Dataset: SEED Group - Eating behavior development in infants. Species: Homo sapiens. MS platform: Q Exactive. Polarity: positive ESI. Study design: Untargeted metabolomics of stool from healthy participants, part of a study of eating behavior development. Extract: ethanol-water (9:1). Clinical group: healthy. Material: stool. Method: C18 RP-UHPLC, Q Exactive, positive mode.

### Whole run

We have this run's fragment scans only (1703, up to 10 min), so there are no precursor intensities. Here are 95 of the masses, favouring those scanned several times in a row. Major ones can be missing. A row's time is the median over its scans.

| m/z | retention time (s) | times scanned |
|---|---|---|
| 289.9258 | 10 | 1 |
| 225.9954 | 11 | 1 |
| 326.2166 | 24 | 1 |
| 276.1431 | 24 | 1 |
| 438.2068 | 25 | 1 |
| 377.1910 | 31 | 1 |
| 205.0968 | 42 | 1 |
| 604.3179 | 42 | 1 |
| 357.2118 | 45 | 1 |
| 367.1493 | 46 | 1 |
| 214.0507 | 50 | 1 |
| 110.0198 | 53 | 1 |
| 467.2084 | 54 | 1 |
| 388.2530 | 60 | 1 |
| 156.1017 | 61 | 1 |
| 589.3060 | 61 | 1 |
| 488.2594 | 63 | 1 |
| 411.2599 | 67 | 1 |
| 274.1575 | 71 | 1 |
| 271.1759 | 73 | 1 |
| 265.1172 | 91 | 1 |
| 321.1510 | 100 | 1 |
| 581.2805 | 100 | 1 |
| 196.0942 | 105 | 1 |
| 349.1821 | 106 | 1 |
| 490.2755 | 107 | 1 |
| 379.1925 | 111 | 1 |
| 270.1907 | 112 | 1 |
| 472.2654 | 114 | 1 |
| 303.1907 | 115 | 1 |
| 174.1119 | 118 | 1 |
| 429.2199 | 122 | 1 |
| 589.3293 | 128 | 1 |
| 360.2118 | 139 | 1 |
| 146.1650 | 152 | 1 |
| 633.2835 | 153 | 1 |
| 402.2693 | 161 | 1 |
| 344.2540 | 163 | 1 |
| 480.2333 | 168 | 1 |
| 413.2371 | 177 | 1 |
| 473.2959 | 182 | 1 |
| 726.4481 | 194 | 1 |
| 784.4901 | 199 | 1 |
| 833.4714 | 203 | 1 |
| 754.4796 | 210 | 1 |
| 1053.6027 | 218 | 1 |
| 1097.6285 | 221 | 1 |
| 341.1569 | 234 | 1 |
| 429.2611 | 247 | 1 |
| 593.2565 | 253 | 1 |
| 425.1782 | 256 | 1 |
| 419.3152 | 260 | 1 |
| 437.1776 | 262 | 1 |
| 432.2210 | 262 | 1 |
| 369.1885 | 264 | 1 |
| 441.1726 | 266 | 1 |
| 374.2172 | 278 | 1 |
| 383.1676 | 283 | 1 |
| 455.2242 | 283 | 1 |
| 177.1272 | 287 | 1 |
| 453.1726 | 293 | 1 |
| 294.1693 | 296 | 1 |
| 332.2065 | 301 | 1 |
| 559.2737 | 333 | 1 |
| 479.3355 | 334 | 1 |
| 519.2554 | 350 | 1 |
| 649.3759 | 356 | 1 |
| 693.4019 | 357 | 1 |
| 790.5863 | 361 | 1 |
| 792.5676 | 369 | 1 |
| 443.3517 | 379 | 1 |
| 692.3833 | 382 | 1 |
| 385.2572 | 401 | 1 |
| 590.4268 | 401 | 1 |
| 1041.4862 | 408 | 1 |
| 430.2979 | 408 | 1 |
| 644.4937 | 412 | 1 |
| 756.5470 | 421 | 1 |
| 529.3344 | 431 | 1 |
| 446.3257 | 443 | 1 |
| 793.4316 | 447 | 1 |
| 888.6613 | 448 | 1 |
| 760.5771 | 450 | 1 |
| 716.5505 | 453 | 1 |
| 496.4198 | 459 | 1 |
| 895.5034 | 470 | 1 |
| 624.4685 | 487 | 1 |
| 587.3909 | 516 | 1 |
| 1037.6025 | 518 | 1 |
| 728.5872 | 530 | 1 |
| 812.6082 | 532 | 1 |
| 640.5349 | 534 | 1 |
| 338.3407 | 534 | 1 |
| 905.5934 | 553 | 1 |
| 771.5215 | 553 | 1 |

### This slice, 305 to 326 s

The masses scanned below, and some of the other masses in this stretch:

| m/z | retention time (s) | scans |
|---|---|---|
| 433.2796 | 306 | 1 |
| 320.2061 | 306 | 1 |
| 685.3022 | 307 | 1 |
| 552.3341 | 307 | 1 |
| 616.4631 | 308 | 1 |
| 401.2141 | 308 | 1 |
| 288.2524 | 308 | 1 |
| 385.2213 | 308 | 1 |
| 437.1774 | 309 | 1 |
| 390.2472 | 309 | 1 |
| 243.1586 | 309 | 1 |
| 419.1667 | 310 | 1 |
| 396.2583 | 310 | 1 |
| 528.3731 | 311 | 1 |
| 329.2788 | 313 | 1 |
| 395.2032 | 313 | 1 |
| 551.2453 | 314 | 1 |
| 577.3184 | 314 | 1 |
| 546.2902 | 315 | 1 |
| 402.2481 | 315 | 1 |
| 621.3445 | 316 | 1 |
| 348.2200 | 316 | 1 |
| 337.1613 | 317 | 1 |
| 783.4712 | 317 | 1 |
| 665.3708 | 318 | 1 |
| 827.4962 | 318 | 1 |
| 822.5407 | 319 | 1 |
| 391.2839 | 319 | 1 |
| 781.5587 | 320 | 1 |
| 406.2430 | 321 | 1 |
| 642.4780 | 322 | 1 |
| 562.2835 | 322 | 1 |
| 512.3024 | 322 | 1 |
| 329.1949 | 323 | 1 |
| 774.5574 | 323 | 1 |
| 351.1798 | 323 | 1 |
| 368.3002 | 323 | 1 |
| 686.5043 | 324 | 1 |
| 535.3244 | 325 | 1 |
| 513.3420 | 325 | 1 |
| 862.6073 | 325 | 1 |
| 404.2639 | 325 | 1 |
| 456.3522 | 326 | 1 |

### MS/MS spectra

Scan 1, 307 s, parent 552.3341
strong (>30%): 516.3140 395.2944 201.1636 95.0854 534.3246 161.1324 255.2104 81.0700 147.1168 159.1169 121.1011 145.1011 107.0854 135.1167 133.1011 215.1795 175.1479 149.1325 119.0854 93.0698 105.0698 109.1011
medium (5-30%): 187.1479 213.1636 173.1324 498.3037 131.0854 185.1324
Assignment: Composition C30H50NO6S+; not identified further. (p = 0.94). Likely class: Steroids and steroid derivatives.
Peak formulas, by exact mass:
- 534.3246: C30H48NO5S+ (H2O lost)
- 516.3140: C30H46NO4S+ (2 H2O lost)
- 498.3037: C30H44NO3S+ (3 H2O lost)
- 395.2944: C27H39O2+
- 255.2104: C19H27+
- 215.1795: C16H23+
- 213.1636: C16H21+
- 201.1636: C15H21+
- 187.1479: C14H19+
- 185.1324: C14H17+
- 175.1479: C13H19+
- 173.1324: C13H17+
- 161.1324: C12H17+
- 159.1169: C12H15+
- 149.1325: C11H17+
- 147.1168: C11H15+
- 145.1011: C11H13+
- 135.1167: C10H15+
- 131.0854: C10H11+
- 121.1011: C9H13+
- 119.0854: C9H11+
- 109.1011: C8H13+
- 107.0854: C8H11+
- 105.0698: C8H9+
- 95.0854: C7H11+
- 93.0698: C7H9+
- 81.0700: C6H9+

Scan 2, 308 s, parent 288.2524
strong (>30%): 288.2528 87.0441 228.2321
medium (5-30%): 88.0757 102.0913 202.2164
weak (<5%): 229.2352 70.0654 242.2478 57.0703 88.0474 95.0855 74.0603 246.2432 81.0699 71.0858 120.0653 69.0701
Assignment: Likely formula C16H33NO3 ([M+H]+, ion C16H34NO3+). (p = 0.92).
Possible structures for C16H33NO3 [M+H]+ (probability):
- CCCCCCCCCCN(CCO)CCOC(C)=O (in silico): 20%
- none of these: 80%
Peak formulas, by exact mass:
- 288.2528: C16H34NO3+ (precursor)
- 242.2478: C15H32NO+ (CH2O2 lost)
- 228.2321: C14H30NO+ (C2H4O2 lost)
- 202.2164: C12H28NO+ (C4H6O2 lost)
- 102.0913: C5H12NO+ (C11H22O2 lost)
- 88.0757: C4H10NO+
- 87.0441: C4H7O2+
- 70.0654: C4H8N+

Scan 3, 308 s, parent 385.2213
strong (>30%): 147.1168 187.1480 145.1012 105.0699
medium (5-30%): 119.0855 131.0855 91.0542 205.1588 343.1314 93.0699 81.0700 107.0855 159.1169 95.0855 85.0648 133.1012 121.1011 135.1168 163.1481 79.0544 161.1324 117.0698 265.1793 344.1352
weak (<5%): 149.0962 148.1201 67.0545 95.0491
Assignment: Likely formula C20H32O7 ([M+H]+, ion C20H33O7+). (p = 0.93).
Peak formulas, by exact mass:
- 265.1793: C16H25O3+ (C4H8O4 lost)
- 205.1588: C14H21O+ (C6H12O6 lost)
- 187.1480: C14H19+ (C6H14O7 lost)
- 163.1481: C12H19+
- 161.1324: C12H17+
- 159.1169: C12H15+
- 149.0962: C10H13O+
- 147.1168: C11H15+
- 145.1012: C11H13+
- 135.1168: C10H15+
- 131.0855: C10H11+
- 121.1011: C9H13+
- 119.0855: C9H11+
- 117.0698: C9H9+
- 107.0855: C8H11+
- 105.0699: C8H9+
- 95.0855: C7H11+
- 95.0491: C6H7O+
- 93.0699: C7H9+
- 91.0542: C7H7+
- 85.0648: C5H9O+
- 81.0700: C6H9+
- 79.0544: C6H7+
- 67.0545: C5H7+

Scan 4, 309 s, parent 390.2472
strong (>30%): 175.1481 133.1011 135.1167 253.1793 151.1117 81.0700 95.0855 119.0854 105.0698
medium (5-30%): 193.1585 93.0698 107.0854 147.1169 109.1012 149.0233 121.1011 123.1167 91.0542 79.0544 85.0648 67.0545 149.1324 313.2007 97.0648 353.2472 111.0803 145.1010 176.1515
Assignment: Likely formula C19H32O7 ([M+NH4]+, ion C19H36NO7+). (p = 0.98).
Peak formulas, by exact mass:
- 313.2007: C17H29O5+ (C2H7NO2 lost)
- 253.1793: C15H25O3+ (C4H11NO4 lost)
- 193.1585: C13H21O+ (C6H15NO6 lost)
- 175.1481: C13H19+
- 151.1117: C10H15O+
- 149.1324: C11H17+
- 149.0233: C8H5O3+
- 147.1169: C11H15+
- 145.1010: C11H13+
- 135.1167: C10H15+
- 123.1167: C9H15+
- 121.1011: C9H13+
- 119.0854: C9H11+
- 111.0803: C7H11O+
- 109.1012: C8H13+
- 107.0854: C8H11+
- 105.0698: C8H9+
- 97.0648: C6H9O+
- 95.0855: C7H11+
- 93.0698: C7H9+
- 91.0542: C7H7+
- 85.0648: C5H9O+
- 81.0700: C6H9+
- 79.0544: C6H7+
- 67.0545: C5H7+

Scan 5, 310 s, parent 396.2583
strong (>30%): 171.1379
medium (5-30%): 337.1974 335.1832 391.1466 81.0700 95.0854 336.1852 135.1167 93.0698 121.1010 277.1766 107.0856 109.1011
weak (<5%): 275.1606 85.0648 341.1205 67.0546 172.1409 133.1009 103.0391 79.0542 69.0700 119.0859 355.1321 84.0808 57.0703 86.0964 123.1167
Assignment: Likely formula C18H34O8 ([M+NH4]+, ion C18H38NO8+). (p = 0.99).
Possible structures for C18H34O8 [M+NH4]+ (probability):
- CCCCCCCC(=O)OCCOCCOCCOCCOCC(=O)O: 50%
- CCCCC(CC)C(=O)OCCOCCOCCOCCOCC(=O)O: 3%
- none of these: 47%
Peak formulas, by exact mass:
- 171.1379: C10H19O2+
- 135.1167: C10H15+
- 121.1010: C9H13+
- 109.1011: C8H13+
- 107.0856: C8H11+
- 95.0854: C7H11+
- 93.0698: C7H9+
- 85.0648: C5H9O+
- 81.0700: C6H9+
- 67.0546: C5H7+

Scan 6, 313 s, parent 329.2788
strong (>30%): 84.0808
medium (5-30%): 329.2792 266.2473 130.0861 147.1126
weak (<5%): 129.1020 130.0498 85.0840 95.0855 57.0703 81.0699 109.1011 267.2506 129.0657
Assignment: [M+H]+ of Lauroyl Lysine (C18H36N2O3); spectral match. CCCCCCCCCCCC(=O)NCCCCC(N)C(=O)O Alternative with the same formula: Lys-C12:0. (Organic acids and derivatives / Carboxylic acids and derivatives).
Peak formulas, by exact mass:
- 329.2792: C18H37N2O3+ (precursor)
- 266.2473: C17H32NO+ (CH5NO2 lost)
- 147.1126: C6H15N2O2+ (C12H22O lost)
- 130.0861: C6H12NO2+ (C12H25NO lost)
- 129.1020: C6H13N2O+
- 84.0808: C5H10N+

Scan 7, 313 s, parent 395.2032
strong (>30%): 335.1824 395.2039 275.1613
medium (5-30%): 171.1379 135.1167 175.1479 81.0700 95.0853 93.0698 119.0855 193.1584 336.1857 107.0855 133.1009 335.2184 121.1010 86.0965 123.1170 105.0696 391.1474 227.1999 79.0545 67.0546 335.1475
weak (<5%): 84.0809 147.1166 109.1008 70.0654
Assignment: Comes out with scan 4, and together they fit one molecule, C19H32O7, as [M+NH4]+ there and [M+Na]+ here. So this ion is probably C19H32NaO7+.
Peak formulas, by exact mass:
- 395.2039: C19H32NaO7+ (precursor)
- 335.1824: C17H28NaO5+ (C2H4O2 lost)
- 335.1475: C16H24NaO6+ (C3H8O lost)
- 275.1613: C15H24NaO3+ (C4H8O4 lost)
- 227.1999: C14H27O2+ (C5H5NaO5 lost)
- 193.1584: C13H21O+
- 175.1479: C13H19+
- 171.1379: C10H19O2+
- 147.1166: C11H15+
- 135.1167: C10H15+
- 123.1170: C9H15+
- 121.1010: C9H13+
- 119.0855: C9H11+
- 109.1008: C8H13+
- 107.0855: C8H11+
- 105.0696: C8H9+
- 95.0853: C7H11+
- 93.0698: C7H9+
- 81.0700: C6H9+
- 79.0545: C6H7+
- 67.0546: C5H7+

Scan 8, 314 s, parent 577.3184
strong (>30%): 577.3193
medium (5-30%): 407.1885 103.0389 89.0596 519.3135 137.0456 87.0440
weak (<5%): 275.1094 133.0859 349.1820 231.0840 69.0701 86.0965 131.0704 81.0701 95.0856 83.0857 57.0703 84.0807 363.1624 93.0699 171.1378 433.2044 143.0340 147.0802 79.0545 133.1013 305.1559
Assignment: Small ions: 131.0704 C6H11O3+, 103.0389 C4H7O3+, 95.0856 C7H11+, 93.0699 C7H9+, 89.0596 C4H9O2+, 87.0440 C4H7O2+, 86.0965 C5H12N+, 84.0807 C5H10N+, 83.0857 C6H11+, 81.0701 C6H9+, 79.0545 C6H7+, 69.0701 C5H9+, 57.0703 C4H9+.

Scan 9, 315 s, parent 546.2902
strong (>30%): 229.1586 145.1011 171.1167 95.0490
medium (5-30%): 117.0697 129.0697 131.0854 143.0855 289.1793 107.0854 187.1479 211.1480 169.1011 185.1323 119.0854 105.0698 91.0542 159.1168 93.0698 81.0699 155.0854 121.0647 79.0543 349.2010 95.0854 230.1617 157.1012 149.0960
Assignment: Likely formula C26H40O11 ([M+NH4]+, ion C26H44NO11+). (p = 0.99).
Peak formulas, by exact mass:
- 349.2010: C20H29O5+ (C6H15NO6 lost)
- 289.1793: C18H25O3+
- 229.1586: C16H21O+
- 211.1480: C16H19+
- 187.1479: C14H19+
- 185.1323: C14H17+
- 171.1167: C13H15+
- 169.1011: C13H13+
- 159.1168: C12H15+
- 157.1012: C12H13+
- 155.0854: C12H11+
- 149.0960: C10H13O+
- 145.1011: C11H13+
- 143.0855: C11H11+
- 131.0854: C10H11+
- 129.0697: C10H9+
- 121.0647: C8H9O+
- 119.0854: C9H11+
- 117.0697: C9H9+
- 107.0854: C8H11+
- 105.0698: C8H9+
- 95.0854: C7H11+
- 95.0490: C6H7O+
- 93.0698: C7H9+
- 91.0542: C7H7+
- 81.0699: C6H9+
- 79.0543: C6H7+

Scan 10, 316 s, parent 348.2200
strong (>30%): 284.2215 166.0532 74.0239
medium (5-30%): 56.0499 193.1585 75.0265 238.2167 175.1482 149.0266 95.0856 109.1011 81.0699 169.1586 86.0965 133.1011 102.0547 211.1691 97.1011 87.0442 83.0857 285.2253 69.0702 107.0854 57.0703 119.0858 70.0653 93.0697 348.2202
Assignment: Likely formula C17H33NO4S ([M+H]+, ion C17H34NO4S+). (p = 0.97). Likely class: Carboxylic acids and derivatives.
Peak formulas, by exact mass:
- 348.2202: C17H34NO4S+ (precursor)
- 284.2215: C16H30NO3+ (CH4OS lost)
- 238.2167: C15H28NO+ (C2H6O3S lost)
- 211.1691: C13H23O2+ (C4H11NO2S lost)
- 193.1585: C13H21O+
- 175.1482: C13H19+
- 169.1586: C11H21O+ (C6H13NO3S lost)
- 166.0532: C5H12NO3S+ (C12H22O lost)
- 149.0266: C5H9O3S+ (C12H25NO lost)
- 119.0858: C9H11+
- 109.1011: C8H13+
- 107.0854: C8H11+
- 102.0547: C4H8NO2+
- 97.1011: C7H13+
- 95.0856: C7H11+
- 93.0697: C7H9+
- 87.0442: C4H7O2+
- 86.0965: C5H12N+
- 83.0857: C6H11+
- 81.0699: C6H9+
- 75.0265: C3H7S+
- 74.0239: C2H4NO2+
- 70.0653: C4H8N+
- 69.0702: C5H9+
- 57.0703: C4H9+
- 56.0499: C3H6N+

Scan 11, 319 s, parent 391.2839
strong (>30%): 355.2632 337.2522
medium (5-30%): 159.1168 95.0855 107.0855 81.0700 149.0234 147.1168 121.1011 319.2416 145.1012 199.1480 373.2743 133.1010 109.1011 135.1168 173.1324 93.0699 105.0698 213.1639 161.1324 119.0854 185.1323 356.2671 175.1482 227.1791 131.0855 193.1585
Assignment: Likely formula C24H38O4 ([M+H]+, ion C24H39O4+). (p = 0.79). Likely class: Steroids and steroid derivatives.
Possible structures for C24H38O4 [M+H]+ (probability):
- 3beta,6beta-Dihydroxychol-4-en-24-oic Acid, CC(CCC(=O)O)C1CCC2C3CC(O)C4=CC(O)CCC4(C)C3CCC12C: 6%
- 3beta,7beta-Dihydroxychol-5-en-24-oic Acid, CC(CCC(=O)O)C1CCC2C3C(O)C=C4CC(O)CCC4(C)C3CCC12C: 6%
- none of these: 88%
Peak formulas, by exact mass:
- 373.2743: C24H37O3+ (H2O lost)
- 355.2632: C24H35O2+ (2 H2O lost)
- 337.2522: C24H33O+ (3 H2O lost)
- 319.2416: C24H31+
- 227.1791: C17H23+ (C7H16O4 lost)
- 213.1639: C16H21+ (C8H18O4 lost)
- 199.1480: C15H19+ (C9H20O4 lost)
- 193.1585: C13H21O+ (C11H18O3 lost)
- 185.1323: C14H17+
- 175.1482: C13H19+
- 173.1324: C13H17+
- 161.1324: C12H17+
- 159.1168: C12H15+
- 149.0234: C8H5O3+
- 147.1168: C11H15+
- 145.1012: C11H13+
- 135.1168: C10H15+
- 131.0855: C10H11+
- 121.1011: C9H13+
- 119.0854: C9H11+
- 109.1011: C8H13+
- 107.0855: C8H11+
- 105.0698: C8H9+
- 95.0855: C7H11+
- 93.0699: C7H9+
- 81.0700: C6H9+

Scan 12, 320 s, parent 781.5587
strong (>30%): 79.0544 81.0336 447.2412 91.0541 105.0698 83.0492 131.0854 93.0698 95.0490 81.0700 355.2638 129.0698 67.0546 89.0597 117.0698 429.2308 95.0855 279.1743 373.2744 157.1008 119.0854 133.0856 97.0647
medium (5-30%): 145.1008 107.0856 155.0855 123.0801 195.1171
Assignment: Comes out with scan 11, and together they fit one molecule, C24H38O4, as [M+H]+ there and [2M+H]+ here. So this ion is probably C48H77O8+.
Peak formulas, by exact mass:
- 373.2744: C24H37O3+
- 355.2638: C24H35O2+
- 279.1743: C20H23O+
- 195.1171: C15H15+
- 157.1008: C12H13+
- 155.0855: C12H11+
- 145.1008: C11H13+
- 131.0854: C10H11+
- 129.0698: C10H9+
- 123.0801: C8H11O+
- 119.0854: C9H11+
- 117.0698: C9H9+
- 107.0856: C8H11+
- 105.0698: C8H9+
- 97.0647: C6H9O+
- 95.0855: C7H11+
- 95.0490: C6H7O+
- 93.0698: C7H9+
- 91.0541: C7H7+
- 83.0492: C5H7O+
- 81.0700: C6H9+
- 81.0336: C5H5O+
- 79.0544: C6H7+
- 67.0546: C5H7+

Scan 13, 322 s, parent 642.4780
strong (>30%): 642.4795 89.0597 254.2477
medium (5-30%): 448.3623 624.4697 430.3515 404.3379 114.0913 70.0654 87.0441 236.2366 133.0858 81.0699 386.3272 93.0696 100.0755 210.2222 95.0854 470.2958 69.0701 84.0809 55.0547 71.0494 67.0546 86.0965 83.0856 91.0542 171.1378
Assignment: Precursor loses H2O to 624.4697. Small ions: 95.0854 C7H11+, 93.0696 C7H9+, 91.0542 C7H7+, 89.0597 C4H9O2+, 87.0441 C4H7O2+, 86.0965 C5H12N+, 84.0809 C5H10N+, 83.0856 C6H11+, 81.0699 C6H9+, 71.0494 C4H7O+, 70.0654 C4H8N+, 69.0701 C5H9+, 67.0546 C5H7+, 55.0547 C4H7+.

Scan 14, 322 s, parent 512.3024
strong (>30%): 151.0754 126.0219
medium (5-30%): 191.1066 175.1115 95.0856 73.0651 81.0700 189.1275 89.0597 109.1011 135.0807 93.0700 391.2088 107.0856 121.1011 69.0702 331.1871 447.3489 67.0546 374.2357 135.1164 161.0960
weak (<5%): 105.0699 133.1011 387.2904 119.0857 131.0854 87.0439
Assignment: Likely formula C27H45NO6S ([M+H]+, ion C27H46NO6S+). (p = 0.79).
Possible structures for C27H45NO6S [M+H]+ (probability):
- Cc1c(O)cc2c(c1C)OC(C)(CCCC(C)CCCC(C)CCC(=O)NCCS(=O)(=O)O)CC2 (in silico): 17%
- none of these: 83%
Peak formulas, by exact mass:
- 391.2088: C22H31O6+
- 374.2357: C19H36NO4S+ (C8H10O2 lost)
- 191.1066: C12H15O2+
- 189.1275: C13H17O+
- 175.1115: C12H15O+
- 161.0960: C11H13O+
- 151.0754: C9H11O2+
- 135.1164: C10H15+
- 135.0807: C9H11O+
- 131.0854: C10H11+
- 126.0219: C2H8NO3S+
- 121.1011: C9H13+
- 119.0857: C9H11+
- 109.1011: C8H13+
- 107.0856: C8H11+
- 105.0699: C8H9+
- 95.0856: C7H11+
- 93.0700: C7H9+
- 87.0439: C4H7O2+
- 81.0700: C6H9+
- 73.0651: C4H9O+
- 69.0702: C5H9+
- 67.0546: C5H7+

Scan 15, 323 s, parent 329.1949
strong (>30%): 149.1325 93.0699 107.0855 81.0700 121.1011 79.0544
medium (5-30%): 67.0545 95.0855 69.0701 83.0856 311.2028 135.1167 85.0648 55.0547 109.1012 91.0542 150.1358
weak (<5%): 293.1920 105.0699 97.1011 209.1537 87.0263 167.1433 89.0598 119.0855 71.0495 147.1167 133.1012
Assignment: Likely formula C17H28O6 ([M+H]+, ion C17H29O6+). (p = 0.95).
Peak formulas, by exact mass:
- 209.1537: C13H21O2+ (C4H8O4 lost)
- 149.1325: C11H17+ (C6H12O6 lost)
- 135.1167: C10H15+ (C7H14O6 lost)
- 121.1011: C9H13+
- 109.1012: C8H13+
- 107.0855: C8H11+
- 105.0699: C8H9+
- 97.1011: C7H13+
- 95.0855: C7H11+
- 93.0699: C7H9+
- 91.0542: C7H7+
- 85.0648: C5H9O+
- 83.0856: C6H11+
- 81.0700: C6H9+
- 79.0544: C6H7+
- 69.0701: C5H9+
- 67.0545: C5H7+
- 55.0547: C4H7+

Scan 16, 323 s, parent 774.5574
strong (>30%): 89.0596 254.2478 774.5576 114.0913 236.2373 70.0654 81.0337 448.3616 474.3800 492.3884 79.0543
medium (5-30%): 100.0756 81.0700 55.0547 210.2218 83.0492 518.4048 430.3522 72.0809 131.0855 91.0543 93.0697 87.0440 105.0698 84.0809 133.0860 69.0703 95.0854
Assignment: Small ions: 131.0855 C10H11+, 105.0698 C8H9+, 95.0854 C7H11+, 93.0697 C7H9+, 91.0543 C7H7+, 89.0596 C4H9O2+, 87.0440 C4H7O2+, 84.0809 C5H10N+, 81.0700 C6H9+, 81.0337 C5H5O+, 79.0543 C6H7+, 72.0809 C4H10N+, 70.0654 C4H8N+, 69.0703 C5H9+, 55.0547 C4H7+.

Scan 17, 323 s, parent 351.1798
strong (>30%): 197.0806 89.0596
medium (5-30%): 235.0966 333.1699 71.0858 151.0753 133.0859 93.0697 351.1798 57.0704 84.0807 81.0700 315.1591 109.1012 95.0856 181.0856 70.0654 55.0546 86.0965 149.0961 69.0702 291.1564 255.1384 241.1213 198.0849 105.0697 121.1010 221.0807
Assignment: Likely formula C19H26O6 ([M+H]+, ion C19H27O6+). (p = 0.80).
Peak formulas, by exact mass:
- 351.1798: C19H27O6+ (precursor)
- 333.1699: C19H25O5+ (H2O lost)
- 315.1591: C19H23O4+ (2 H2O lost)
- 255.1384: C17H19O2+
- 241.1213: C16H17O2+
- 235.0966: C13H15O4+ (C6H12O2 lost)
- 221.0807: C12H13O4+ (C7H14O2 lost)
- 197.0806: C10H13O4+ (C9H14O2 lost)
- 181.0856: C10H13O3+ (C9H14O3 lost)
- 151.0753: C9H11O2+
- 149.0961: C10H13O+
- 121.1010: C9H13+
- 109.1012: C8H13+
- 105.0697: C8H9+
- 95.0856: C7H11+
- 93.0697: C7H9+
- 89.0596: C4H9O2+
- 81.0700: C6H9+
- 71.0858: C5H11+
- 69.0702: C5H9+
- 57.0704: C4H9+
- 55.0546: C4H7+

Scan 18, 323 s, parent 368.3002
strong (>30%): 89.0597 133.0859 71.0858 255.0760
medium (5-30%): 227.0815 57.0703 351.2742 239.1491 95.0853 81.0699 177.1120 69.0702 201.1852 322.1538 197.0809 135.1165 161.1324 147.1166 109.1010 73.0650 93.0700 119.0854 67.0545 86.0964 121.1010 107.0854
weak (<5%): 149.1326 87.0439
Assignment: Likely formula C18H38O6 ([M+NH4]+, ion C18H42NO6+). (p = 0.95). Likely class: Organooxygen compounds.
Possible structures for C18H38O6 [M+NH4]+ (probability):
- 3,6,9,12,15-Pentaoxatricosan-1-ol, CCCCCCCCOCCOCCOCCOCCOCCO: 29%
- CCC(C)CCCCOCCOCCOCCOCCOCCO: 11%
- none of these: 60%
Peak formulas, by exact mass:
- 351.2742: C18H39O6+ (NH3 lost)
- 239.1491: C10H23O6+ (C8H19N lost)
- 201.1852: C12H25O2+
- 177.1120: C8H17O4+
- 161.1324: C12H17+
- 149.1326: C11H17+
- 147.1166: C11H15+
- 135.1165: C10H15+
- 121.1010: C9H13+
- 119.0854: C9H11+
- 109.1010: C8H13+
- 107.0854: C8H11+
- 95.0853: C7H11+
- 93.0700: C7H9+
- 89.0597: C4H9O2+
- 87.0439: C4H7O2+
- 81.0699: C6H9+
- 73.0650: C4H9O+
- 71.0858: C5H11+
- 69.0702: C5H9+
- 67.0545: C5H7+
- 57.0703: C4H9+

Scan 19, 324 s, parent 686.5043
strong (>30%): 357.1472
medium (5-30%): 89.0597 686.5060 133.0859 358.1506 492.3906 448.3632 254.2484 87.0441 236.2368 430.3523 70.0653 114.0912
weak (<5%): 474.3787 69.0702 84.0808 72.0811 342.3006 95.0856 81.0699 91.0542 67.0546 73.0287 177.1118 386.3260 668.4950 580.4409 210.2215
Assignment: Small ions: 89.0597 C4H9O2+, 87.0441 C4H7O2+, 70.0653 C4H8N+.

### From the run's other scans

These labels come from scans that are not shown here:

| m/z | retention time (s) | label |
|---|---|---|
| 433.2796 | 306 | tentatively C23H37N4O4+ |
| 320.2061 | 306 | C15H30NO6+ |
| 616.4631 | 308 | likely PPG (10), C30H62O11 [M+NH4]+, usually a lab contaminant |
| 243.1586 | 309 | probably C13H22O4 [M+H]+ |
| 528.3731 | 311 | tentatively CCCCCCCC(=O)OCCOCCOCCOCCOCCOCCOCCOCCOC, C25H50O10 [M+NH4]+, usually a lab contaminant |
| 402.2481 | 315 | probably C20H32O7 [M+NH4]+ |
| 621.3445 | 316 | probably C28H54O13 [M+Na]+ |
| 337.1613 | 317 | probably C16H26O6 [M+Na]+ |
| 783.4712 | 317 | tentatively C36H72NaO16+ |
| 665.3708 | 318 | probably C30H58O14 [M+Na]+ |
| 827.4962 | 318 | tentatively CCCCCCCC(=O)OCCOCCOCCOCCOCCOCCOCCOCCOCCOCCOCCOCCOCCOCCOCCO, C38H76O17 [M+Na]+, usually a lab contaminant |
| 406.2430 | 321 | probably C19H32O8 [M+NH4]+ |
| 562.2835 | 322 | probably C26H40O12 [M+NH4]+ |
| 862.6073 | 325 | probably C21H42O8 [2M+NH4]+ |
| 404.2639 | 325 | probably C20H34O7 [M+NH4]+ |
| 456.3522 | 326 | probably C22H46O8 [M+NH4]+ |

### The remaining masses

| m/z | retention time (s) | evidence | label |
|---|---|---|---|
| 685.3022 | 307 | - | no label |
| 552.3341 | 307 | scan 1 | C30H50NO6S+ |
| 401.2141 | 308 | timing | probably [M+Na]+ of the molecule that gives 396.2583 (C18H34O8) |
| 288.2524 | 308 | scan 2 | probably C16H33NO3 [M+H]+ |
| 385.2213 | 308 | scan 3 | probably C20H32O7 [M+H]+ |
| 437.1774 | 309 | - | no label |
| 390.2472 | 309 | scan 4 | probably C19H32O7 [M+NH4]+ |
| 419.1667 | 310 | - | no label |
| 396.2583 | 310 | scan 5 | probably C18H34O8 [M+NH4]+ |
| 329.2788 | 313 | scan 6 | putatively Lauroyl Lysine or an isomer, C18H36N2O3 [M+H]+ |
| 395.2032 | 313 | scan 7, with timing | probably [M+Na]+ of the molecule that gives 390.2472 (C19H32O7) |
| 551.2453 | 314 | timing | probably [M+Na]+ of the molecule that gives 546.2902 (C26H40O11) |
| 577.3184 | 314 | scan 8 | no label |
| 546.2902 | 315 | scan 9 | probably C26H40O11 [M+NH4]+ |
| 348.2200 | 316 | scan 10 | probably C17H33NO4S [M+H]+ |
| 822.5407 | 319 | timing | probably [M+NH4]+ of the molecule that gives 827.4962 (C38H76O17), usually a lab contaminant |
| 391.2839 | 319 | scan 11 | probably C24H38O4 [M+H]+ |
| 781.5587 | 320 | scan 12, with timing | probably [2M+H]+ of the molecule that gives 391.2839 (C24H38O4) |
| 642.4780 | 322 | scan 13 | no label |
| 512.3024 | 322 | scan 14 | probably C27H45NO6S [M+H]+ |
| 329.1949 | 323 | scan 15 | probably C17H28O6 [M+H]+ |
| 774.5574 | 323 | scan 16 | no label |
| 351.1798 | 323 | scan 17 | probably C19H26O6 [M+H]+ |
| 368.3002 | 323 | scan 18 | probably C18H38O6 [M+NH4]+ |
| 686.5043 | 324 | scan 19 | no label |
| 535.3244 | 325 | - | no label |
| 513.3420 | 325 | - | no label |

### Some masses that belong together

- At 309 s, 2 masses probably come from one molecule, C19H32O7: 390.2472 [M+NH4]+ and 395.2032 [M+Na]+.
- At 310 s, 2 masses probably come from one molecule, C18H34O8: 396.2583 [M+NH4]+ and 401.2141 [M+Na]+.
- At 315 s, 2 masses probably come from one molecule, C26H40O11: 546.2902 [M+NH4]+ and 551.2453 [M+Na]+.
- At 318 s, 2 masses probably come from one molecule, tentatively CCCCCCCC(=O)OCCOCCOCCOCCOCCOCCOCCOCCOCCOCCOCCOCCOCCOCCOCCO (C38H76O17), usually a lab contaminant: 827.4962 [M+Na]+ and 822.5407 [M+NH4]+.
- At 319 s, 2 masses probably come from one molecule, C24H38O4: 391.2839 [M+H]+ and 781.5587 [2M+H]+.